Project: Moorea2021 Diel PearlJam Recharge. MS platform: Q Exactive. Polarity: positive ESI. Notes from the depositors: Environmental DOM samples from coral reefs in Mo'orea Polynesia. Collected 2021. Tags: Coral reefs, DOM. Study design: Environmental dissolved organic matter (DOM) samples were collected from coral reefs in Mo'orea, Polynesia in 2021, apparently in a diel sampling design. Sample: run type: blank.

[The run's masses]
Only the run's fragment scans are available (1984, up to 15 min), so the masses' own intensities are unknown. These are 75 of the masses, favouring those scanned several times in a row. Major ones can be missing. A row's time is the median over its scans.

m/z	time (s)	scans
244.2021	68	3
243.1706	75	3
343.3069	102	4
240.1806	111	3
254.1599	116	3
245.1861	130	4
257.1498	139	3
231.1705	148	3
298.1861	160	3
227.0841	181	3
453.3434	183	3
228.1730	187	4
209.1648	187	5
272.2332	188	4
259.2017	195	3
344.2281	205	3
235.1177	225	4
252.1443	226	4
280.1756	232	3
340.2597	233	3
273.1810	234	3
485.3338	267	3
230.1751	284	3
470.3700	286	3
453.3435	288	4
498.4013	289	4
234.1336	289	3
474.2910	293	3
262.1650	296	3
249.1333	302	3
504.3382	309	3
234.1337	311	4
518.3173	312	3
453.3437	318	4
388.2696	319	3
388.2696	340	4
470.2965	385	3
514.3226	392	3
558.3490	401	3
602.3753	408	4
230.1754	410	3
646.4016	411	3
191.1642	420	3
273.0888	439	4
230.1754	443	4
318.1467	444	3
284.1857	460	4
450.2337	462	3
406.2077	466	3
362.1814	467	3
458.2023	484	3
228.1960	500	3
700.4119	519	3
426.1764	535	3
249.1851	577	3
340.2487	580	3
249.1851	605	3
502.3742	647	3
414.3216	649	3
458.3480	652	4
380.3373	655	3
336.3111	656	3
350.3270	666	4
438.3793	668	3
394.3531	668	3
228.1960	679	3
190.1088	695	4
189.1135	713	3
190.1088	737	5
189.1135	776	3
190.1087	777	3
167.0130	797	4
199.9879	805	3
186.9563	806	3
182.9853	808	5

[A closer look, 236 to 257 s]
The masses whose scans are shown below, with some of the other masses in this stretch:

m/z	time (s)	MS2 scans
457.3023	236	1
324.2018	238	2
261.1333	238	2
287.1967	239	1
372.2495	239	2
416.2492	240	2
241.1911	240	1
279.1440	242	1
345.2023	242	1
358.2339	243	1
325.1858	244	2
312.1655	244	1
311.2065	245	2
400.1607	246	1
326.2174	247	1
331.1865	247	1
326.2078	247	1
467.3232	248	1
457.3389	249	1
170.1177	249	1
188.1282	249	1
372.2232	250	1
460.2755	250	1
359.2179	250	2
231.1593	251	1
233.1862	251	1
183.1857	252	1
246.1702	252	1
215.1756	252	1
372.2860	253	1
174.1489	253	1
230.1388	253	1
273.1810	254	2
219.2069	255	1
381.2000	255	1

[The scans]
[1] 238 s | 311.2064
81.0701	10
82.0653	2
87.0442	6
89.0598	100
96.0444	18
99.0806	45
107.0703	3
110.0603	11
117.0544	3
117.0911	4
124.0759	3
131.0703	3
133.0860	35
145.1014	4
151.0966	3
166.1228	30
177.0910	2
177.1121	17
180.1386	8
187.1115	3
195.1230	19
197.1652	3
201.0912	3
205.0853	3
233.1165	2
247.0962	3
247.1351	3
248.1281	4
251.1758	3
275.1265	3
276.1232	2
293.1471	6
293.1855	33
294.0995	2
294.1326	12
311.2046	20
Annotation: Likely formula C14H30O7 ([M+H]+, ion C14H31O7+). This scan alone may not settle the call.
Annotated peaks:
  m/z 81.0701 C6H9+
  m/z 87.0442 C4H7O2+
  m/z 89.0598 C4H9O2+
  m/z 99.0806 C6H11O+
  m/z 133.0860 C6H13O3+ loss of C8H18O4
  m/z 177.1121 C8H17O4+ loss of C6H14O3
  m/z 195.1230 C8H19O5+ loss of C6H12O2
  m/z 311.2046 C14H31O7+ (precursor)
Ranked candidates for C14H30O7 [M+H]+:
  CCC(CO)(CO)COCCOCCOCCOCCO 0.39
  other 0.61

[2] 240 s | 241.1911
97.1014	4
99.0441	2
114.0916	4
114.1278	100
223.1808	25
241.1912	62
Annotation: The ion is C13H25N2O2+.
Annotated peaks:
  m/z 97.1014 C7H13+ loss of C6H12N2O2
  m/z 114.1278 C7H16N+ loss of C6H9NO2
  m/z 223.1808 C13H23N2O+ loss of H2O
  m/z 241.1912 C13H25N2O2+ (precursor)
Ranked candidates for C13H24N2O2 [M+H]+:
  O=C1CCCCC(=O)NCCCCCCCN1 (in silico) 0.13
  other 0.87

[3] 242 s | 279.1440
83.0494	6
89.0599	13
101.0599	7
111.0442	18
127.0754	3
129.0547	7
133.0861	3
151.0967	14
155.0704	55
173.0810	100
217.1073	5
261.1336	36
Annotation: Tentatively O=C(CCCCC(=O)OCCOCCO)OCCO or a related isomer (C12H22O7, [M+H]+).
Annotated peaks:
  m/z 83.0494 C5H7O+ loss of C7H16O6
  m/z 89.0599 C4H9O2+ loss of C8H14O5
  m/z 101.0599 C5H9O2+ loss of C7H14O5
  m/z 111.0442 C6H7O2+
  m/z 129.0547 C6H9O3+ loss of C6H14O4
  m/z 151.0967 C6H15O4+ loss of C6H8O3
  m/z 173.0810 C8H13O4+ loss of C4H10O3
  m/z 217.1073 C10H17O5+ loss of C2H6O2
  m/z 261.1336 C12H21O6+ loss of H2O
Ranked candidates for C12H22O7 [M+H]+:
  O=C(CCCCC(=O)OCCOCCO)OCCO 0.27
  6-[2-[2-(2-hydroxyethoxy)ethoxy]ethoxy]-6-oxohexanoic acid, O=C(O)CCCCC(=O)OCCOCCOCCO 0.03
  other 0.70

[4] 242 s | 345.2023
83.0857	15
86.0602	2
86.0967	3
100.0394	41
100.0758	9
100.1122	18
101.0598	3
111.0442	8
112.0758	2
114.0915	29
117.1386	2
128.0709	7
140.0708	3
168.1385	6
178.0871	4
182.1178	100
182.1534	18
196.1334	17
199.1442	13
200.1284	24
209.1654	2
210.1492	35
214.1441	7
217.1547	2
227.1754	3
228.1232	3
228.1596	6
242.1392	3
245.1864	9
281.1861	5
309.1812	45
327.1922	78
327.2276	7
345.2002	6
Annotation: Likely formula C16H28N2O6 ([M+H]+, ion C16H29N2O6+).
Annotated peaks:
  m/z 83.0857 C6H11+
  m/z 100.0394 C4H6NO2+
  m/z 100.0758 C5H10NO+
  m/z 100.1122 C6H14N+
  m/z 111.0442 C6H7O2+
  m/z 114.0915 C6H12NO+
  m/z 128.0709 C6H10NO2+
  m/z 168.1385 C10H18NO+ loss of C6H11NO5
  m/z 182.1178 C10H16NO2+ loss of C6H13NO4
  m/z 182.1534 C11H20NO+ loss of C5H9NO5
  m/z 196.1334 C11H18NO2+ loss of C5H11NO4
  m/z 199.1442 C10H19N2O2+ loss of C6H10O4
  m/z 200.1284 C10H18NO3+ loss of C6H11NO3
  m/z 210.1492 C12H20NO2+ loss of C4H9NO4
  m/z 214.1441 C11H20NO3+ loss of C5H9NO3
  m/z 228.1596 C12H22NO3+ loss of C4H7NO3
  m/z 245.1864 C12H25N2O3+ loss of C4H4O3
  m/z 281.1861 C15H25N2O3+ loss of CH2O2 + H2O
  m/z 309.1812 C16H25N2O4+ loss of 2 H2O
  m/z 327.1922 C16H27N2O5+ loss of H2O
  m/z 345.2002 C16H29N2O6+ (precursor)

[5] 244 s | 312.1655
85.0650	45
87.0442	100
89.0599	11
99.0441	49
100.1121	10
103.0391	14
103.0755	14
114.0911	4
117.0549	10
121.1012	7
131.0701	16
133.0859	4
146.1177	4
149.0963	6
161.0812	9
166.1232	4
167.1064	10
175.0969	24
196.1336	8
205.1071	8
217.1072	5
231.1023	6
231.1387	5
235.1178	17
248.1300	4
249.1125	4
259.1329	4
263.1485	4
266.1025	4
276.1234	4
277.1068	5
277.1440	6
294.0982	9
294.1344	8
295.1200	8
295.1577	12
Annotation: Likely formula C12H22O8 ([M+NH4]+, ion C12H26NO8+).
Annotated peaks:
  m/z 85.0650 C5H9O+
  m/z 87.0442 C4H7O2+
  m/z 89.0599 C4H9O2+
  m/z 99.0441 C5H7O2+
  m/z 103.0391 C4H7O3+
  m/z 103.0755 C5H11O2+
  m/z 117.0549 C5H9O3+ loss of C7H17NO5
  m/z 121.1012 C9H13+
  m/z 131.0701 C6H11O3+ loss of C6H15NO5
  m/z 149.0963 C10H13O+
  m/z 161.0812 C7H13O4+ loss of C5H13NO4
  m/z 166.1232 C10H16NO+
  m/z 167.1064 C10H15O2+
  m/z 175.0969 C8H15O4+ loss of C4H11NO4
  m/z 196.1336 C11H18NO2+
  m/z 205.1071 C9H17O5+ loss of C3H9NO3
  m/z 217.1072 C10H17O5+
  m/z 235.1178 C10H19O6+ loss of C2H7NO2

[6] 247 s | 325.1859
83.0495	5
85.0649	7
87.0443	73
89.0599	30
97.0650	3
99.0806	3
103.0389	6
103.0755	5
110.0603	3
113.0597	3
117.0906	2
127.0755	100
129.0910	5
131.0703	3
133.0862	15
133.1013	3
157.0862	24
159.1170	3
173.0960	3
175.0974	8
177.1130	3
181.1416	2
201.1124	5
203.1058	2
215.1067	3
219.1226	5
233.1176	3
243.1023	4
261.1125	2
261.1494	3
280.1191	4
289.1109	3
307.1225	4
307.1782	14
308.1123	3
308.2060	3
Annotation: Likely formula C14H28O8 ([M+H]+, ion C14H29O8+).
Annotated peaks:
  m/z 83.0495 C5H7O+
  m/z 85.0649 C5H9O+
  m/z 87.0443 C4H7O2+
  m/z 89.0599 C4H9O2+
  m/z 103.0389 C4H7O3+
  m/z 103.0755 C5H11O2+
  m/z 127.0755 C7H11O2+
  m/z 129.0910 C7H13O2+ loss of C7H16O6
  m/z 133.0862 C6H13O3+ loss of C8H16O5
  m/z 157.0862 C8H13O3+
  m/z 175.0974 C8H15O4+ loss of C6H14O4
  m/z 219.1226 C10H19O5+ loss of C4H10O3

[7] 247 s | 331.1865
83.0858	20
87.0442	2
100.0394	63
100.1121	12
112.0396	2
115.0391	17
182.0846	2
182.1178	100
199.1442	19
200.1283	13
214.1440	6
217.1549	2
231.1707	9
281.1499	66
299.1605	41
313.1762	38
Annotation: Likely formula C15H26N2O6 ([M+H]+, ion C15H27N2O6+).
Annotated peaks:
  m/z 83.0858 C6H11+
  m/z 100.0394 C4H6NO2+
  m/z 100.1121 C6H14N+
  m/z 115.0391 C5H7O3+
  m/z 182.1178 C10H16NO2+ loss of C5H11NO4
  m/z 199.1442 C10H19N2O2+ loss of C5H8O4
  m/z 200.1283 C10H18NO3+ loss of C5H9NO3
  m/z 214.1440 C11H20NO3+ loss of C4H7NO3
  m/z 231.1707 C11H23N2O3+ loss of C4H4O3
  m/z 281.1499 C14H21N2O4+
  m/z 299.1605 C14H23N2O5+ loss of CH4O
  m/z 313.1762 C15H25N2O5+ loss of H2O

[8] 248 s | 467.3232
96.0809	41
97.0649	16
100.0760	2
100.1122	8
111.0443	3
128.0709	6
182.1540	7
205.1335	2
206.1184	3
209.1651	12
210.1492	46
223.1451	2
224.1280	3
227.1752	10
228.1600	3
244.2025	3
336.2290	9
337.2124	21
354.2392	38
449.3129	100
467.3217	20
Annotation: Likely formula C24H42N4O5 ([M+H]+, ion C24H43N4O5+).
Annotated peaks:
  m/z 96.0809 C6H10N+
  m/z 97.0649 C6H9O+
  m/z 100.1122 C6H14N+
  m/z 128.0709 C6H10NO2+
  m/z 182.1540 C11H20NO+
  m/z 209.1651 C12H21N2O+
  m/z 210.1492 C12H20NO2+
  m/z 227.1752 C12H23N2O2+
  m/z 336.2290 C18H30N3O3+ loss of C6H13NO2
  m/z 337.2124 C18H29N2O4+ loss of C6H14N2O
  m/z 354.2392 C18H32N3O4+ loss of C6H11NO
  m/z 449.3129 C24H41N4O4+ loss of H2O
  m/z 467.3217 C24H43N4O5+ (precursor)

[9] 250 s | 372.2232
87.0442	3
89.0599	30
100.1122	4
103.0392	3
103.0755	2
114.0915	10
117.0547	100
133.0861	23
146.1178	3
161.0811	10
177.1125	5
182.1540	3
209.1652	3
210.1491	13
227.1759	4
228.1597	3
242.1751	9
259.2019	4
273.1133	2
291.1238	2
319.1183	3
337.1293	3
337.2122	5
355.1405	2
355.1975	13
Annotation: Tentatively COC(=O)COCCOCCOCCOCCOCCOCCO or a related isomer (C15H30O9, [M+NH4]+). Class: Carboxylic acids and derivatives.
Annotated peaks:
  m/z 89.0599 C4H9O2+
  m/z 117.0547 C5H9O3+
  m/z 133.0861 C6H13O3+
  m/z 161.0811 C7H13O4+
  m/z 177.1125 C8H17O4+ loss of C7H17NO5
  m/z 210.1491 C12H20NO2+
  m/z 242.1751 C13H24NO3+
  m/z 355.1975 C15H31O9+ loss of NH3
Ranked candidates for C15H30O9 [M+NH4]+:
  COC(=O)COCCOCCOCCOCCOCCOCCO 0.16
  O=C(O)CCOCCOCCOCCOCCOCCOCCO 0.04
  other 0.80

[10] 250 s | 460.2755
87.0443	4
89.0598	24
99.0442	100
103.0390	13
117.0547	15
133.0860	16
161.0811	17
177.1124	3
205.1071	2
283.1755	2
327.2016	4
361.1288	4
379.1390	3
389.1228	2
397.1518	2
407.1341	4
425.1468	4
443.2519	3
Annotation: Likely formula C19H38O11 ([M+NH4]+, ion C19H42NO11+).
Annotated peaks:
  m/z 89.0598 C4H9O2+
  m/z 99.0442 C5H7O2+
  m/z 103.0390 C4H7O3+
  m/z 117.0547 C5H9O3+
  m/z 133.0860 C6H13O3+
  m/z 161.0811 C7H13O4+

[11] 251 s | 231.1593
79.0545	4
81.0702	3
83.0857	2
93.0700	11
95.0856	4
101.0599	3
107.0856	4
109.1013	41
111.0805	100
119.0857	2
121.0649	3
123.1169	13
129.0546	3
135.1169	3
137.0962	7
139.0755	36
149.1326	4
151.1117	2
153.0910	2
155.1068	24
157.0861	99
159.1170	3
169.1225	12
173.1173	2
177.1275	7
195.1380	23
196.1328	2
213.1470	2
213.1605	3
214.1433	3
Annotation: Likely formula C12H22O4 ([M+H]+, ion C12H23O4+).
Annotated peaks:
  m/z 79.0545 C6H7+
  m/z 93.0700 C7H9+
  m/z 107.0856 C8H11+
  m/z 109.1013 C8H13+ loss of C4H10O4
  m/z 111.0805 C7H11O+ loss of C5H12O3
  m/z 123.1169 C9H15+ loss of C3H8O4
  m/z 137.0962 C9H13O+
  m/z 149.1326 C11H17+
  m/z 155.1068 C9H15O2+ loss of C3H8O2
  m/z 157.0861 C8H13O3+ loss of C4H10O
  m/z 169.1225 C10H17O2+ loss of C2H6O2
  m/z 177.1275 C12H17O+ loss of 3 H2O
  m/z 195.1380 C12H19O2+ loss of 2 H2O

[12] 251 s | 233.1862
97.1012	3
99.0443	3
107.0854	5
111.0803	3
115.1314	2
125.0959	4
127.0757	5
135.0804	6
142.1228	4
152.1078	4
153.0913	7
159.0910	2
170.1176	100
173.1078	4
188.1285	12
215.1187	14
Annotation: Likely formula C11H21NO3 ([M+NH4]+, ion C11H25N2O3+).
Annotated peaks:
  m/z 107.0854 C8H11+
  m/z 125.0959 C8H13O+
  m/z 127.0757 C7H11O2+
  m/z 152.1078 C9H14NO+
  m/z 170.1176 C9H16NO2+
  m/z 188.1285 C9H18NO3+ loss of C2H7N
Ranked candidates for C11H21NO3 [M+NH4]+:
  ethyl 9-amino-9-oxononanoate, CCOC(=O)CCCCCCCC(N)=O 0.11
  other 0.89

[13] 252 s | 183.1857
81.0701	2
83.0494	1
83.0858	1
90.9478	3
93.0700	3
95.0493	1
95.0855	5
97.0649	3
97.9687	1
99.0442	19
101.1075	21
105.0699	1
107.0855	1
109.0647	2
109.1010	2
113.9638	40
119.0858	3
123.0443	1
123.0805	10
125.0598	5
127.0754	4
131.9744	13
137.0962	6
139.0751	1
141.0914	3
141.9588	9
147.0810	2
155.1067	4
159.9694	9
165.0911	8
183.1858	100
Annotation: Likely formula C11H22N2 ([M+H]+, ion C11H23N2+).

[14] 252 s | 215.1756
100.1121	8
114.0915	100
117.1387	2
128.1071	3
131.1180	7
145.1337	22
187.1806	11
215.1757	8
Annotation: The ion is C11H23N2O2+.
Annotated peaks:
  m/z 100.1121 C6H14N+ loss of C5H9NO2
  m/z 114.0915 C6H12NO+ loss of C5H11NO
  m/z 131.1180 C6H15N2O+ loss of C5H8O
  m/z 145.1337 C7H17N2O+ loss of C4H6O
  m/z 187.1806 C10H23N2O+ loss of CO
  m/z 215.1757 C11H23N2O2+ (precursor)

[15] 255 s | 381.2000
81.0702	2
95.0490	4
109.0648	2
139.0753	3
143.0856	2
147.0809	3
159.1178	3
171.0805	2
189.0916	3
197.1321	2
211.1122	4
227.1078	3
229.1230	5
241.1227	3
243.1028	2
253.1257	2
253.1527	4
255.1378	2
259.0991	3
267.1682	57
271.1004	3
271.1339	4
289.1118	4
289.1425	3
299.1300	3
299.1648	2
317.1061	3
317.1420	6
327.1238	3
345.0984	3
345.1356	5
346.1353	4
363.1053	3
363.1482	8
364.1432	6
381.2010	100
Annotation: Likely formula C17H30N2O6 ([M+Na]+, ion C17H30N2NaO6+). Another ion of the same compound would help confirm this.
Annotated peaks:
  m/z 95.0490 C6H7O+
  m/z 109.0648 C7H9O+
  m/z 139.0753 C8H11O2+
  m/z 147.0809 C10H11O+
  m/z 159.1178 C12H15+
  m/z 189.0916 C12H13O2+
  m/z 197.1321 C15H17+
  m/z 211.1122 C15H15O+
  m/z 227.1078 C15H15O2+
  m/z 229.1230 C15H17O2+
  m/z 241.1227 C16H17O2+
  m/z 243.1028 C15H15O3+
  m/z 253.1527 C11H22N2NaO3+ loss of C6H8O3
  m/z 267.1682 C12H24N2NaO3+ loss of C5H6O3
  m/z 381.2010 C17H30N2NaO6+ (precursor)

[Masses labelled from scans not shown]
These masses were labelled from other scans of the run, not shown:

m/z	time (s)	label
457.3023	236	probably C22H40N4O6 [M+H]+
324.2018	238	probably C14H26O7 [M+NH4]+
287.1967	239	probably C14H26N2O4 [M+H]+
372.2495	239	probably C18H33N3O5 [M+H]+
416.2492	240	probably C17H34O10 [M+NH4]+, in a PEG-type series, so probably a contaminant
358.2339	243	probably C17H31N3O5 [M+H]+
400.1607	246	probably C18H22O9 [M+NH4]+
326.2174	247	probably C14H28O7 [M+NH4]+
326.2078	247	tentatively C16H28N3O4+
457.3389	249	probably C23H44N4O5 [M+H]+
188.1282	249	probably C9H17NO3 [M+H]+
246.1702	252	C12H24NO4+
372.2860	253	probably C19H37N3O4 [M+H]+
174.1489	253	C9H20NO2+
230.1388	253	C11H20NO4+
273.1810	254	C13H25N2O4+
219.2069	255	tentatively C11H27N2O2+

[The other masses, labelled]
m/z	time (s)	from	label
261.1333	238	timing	probably [M+H-H2O]+ of the molecule that gives 279.1440 (tentatively O=C(CCCCC(=O)OCCOCCO)OCCO or an isomer), usually a lab contaminant
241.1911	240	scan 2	C13H25N2O2+
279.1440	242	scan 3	tentatively O=C(CCCCC(=O)OCCOCCO)OCCO or an isomer, C12H22O7 [M+H]+, usually a lab contaminant
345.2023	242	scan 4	probably C16H28N2O6 [M+H]+
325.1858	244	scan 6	probably C14H28O8 [M+H]+
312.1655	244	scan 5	probably C12H22O8 [M+NH4]+
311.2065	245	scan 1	probably C14H30O7 [M+H]+, in a PEG-type series, so probably a contaminant
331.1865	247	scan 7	probably C15H26N2O6 [M+H]+
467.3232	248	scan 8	probably C24H42N4O5 [M+H]+
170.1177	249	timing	probably [M+H-H2O]+ of the molecule that gives 188.1282 (C9H17NO3)
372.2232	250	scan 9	tentatively COC(=O)COCCOCCOCCOCCOCCOCCO or an isomer, C15H30O9 [M+NH4]+, usually a lab contaminant
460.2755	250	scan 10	probably C19H38O11 [M+NH4]+, in a PEG-type series, so probably a contaminant
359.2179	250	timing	probably [M+H]+ of the molecule that gives 381.2000 (C17H30N2O6)
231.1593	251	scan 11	probably C12H22O4 [M+H]+
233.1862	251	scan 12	probably C11H21NO3 [M+NH4]+
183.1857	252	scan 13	probably C11H22N2 [M+H]+
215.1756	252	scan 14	C11H23N2O2+
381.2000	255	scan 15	probably C17H30N2O6 [M+Na]+

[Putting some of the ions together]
- At 242 s, 2 masses probably come from one molecule, tentatively O=C(CCCCC(=O)OCCOCCO)OCCO or an isomer (C12H22O7), usually a lab contaminant: 279.1440 [M+H]+ and 261.1333 [M+H-H2O]+.
- At 249 s, 2 masses probably come from one molecule, C9H17NO3: 188.1282 [M+H]+ and 170.1177 [M+H-H2O]+.
- At 255 s, 2 masses probably come from one molecule, C17H30N2O6: 381.2000 [M+Na]+ and 359.2179 [M+H]+.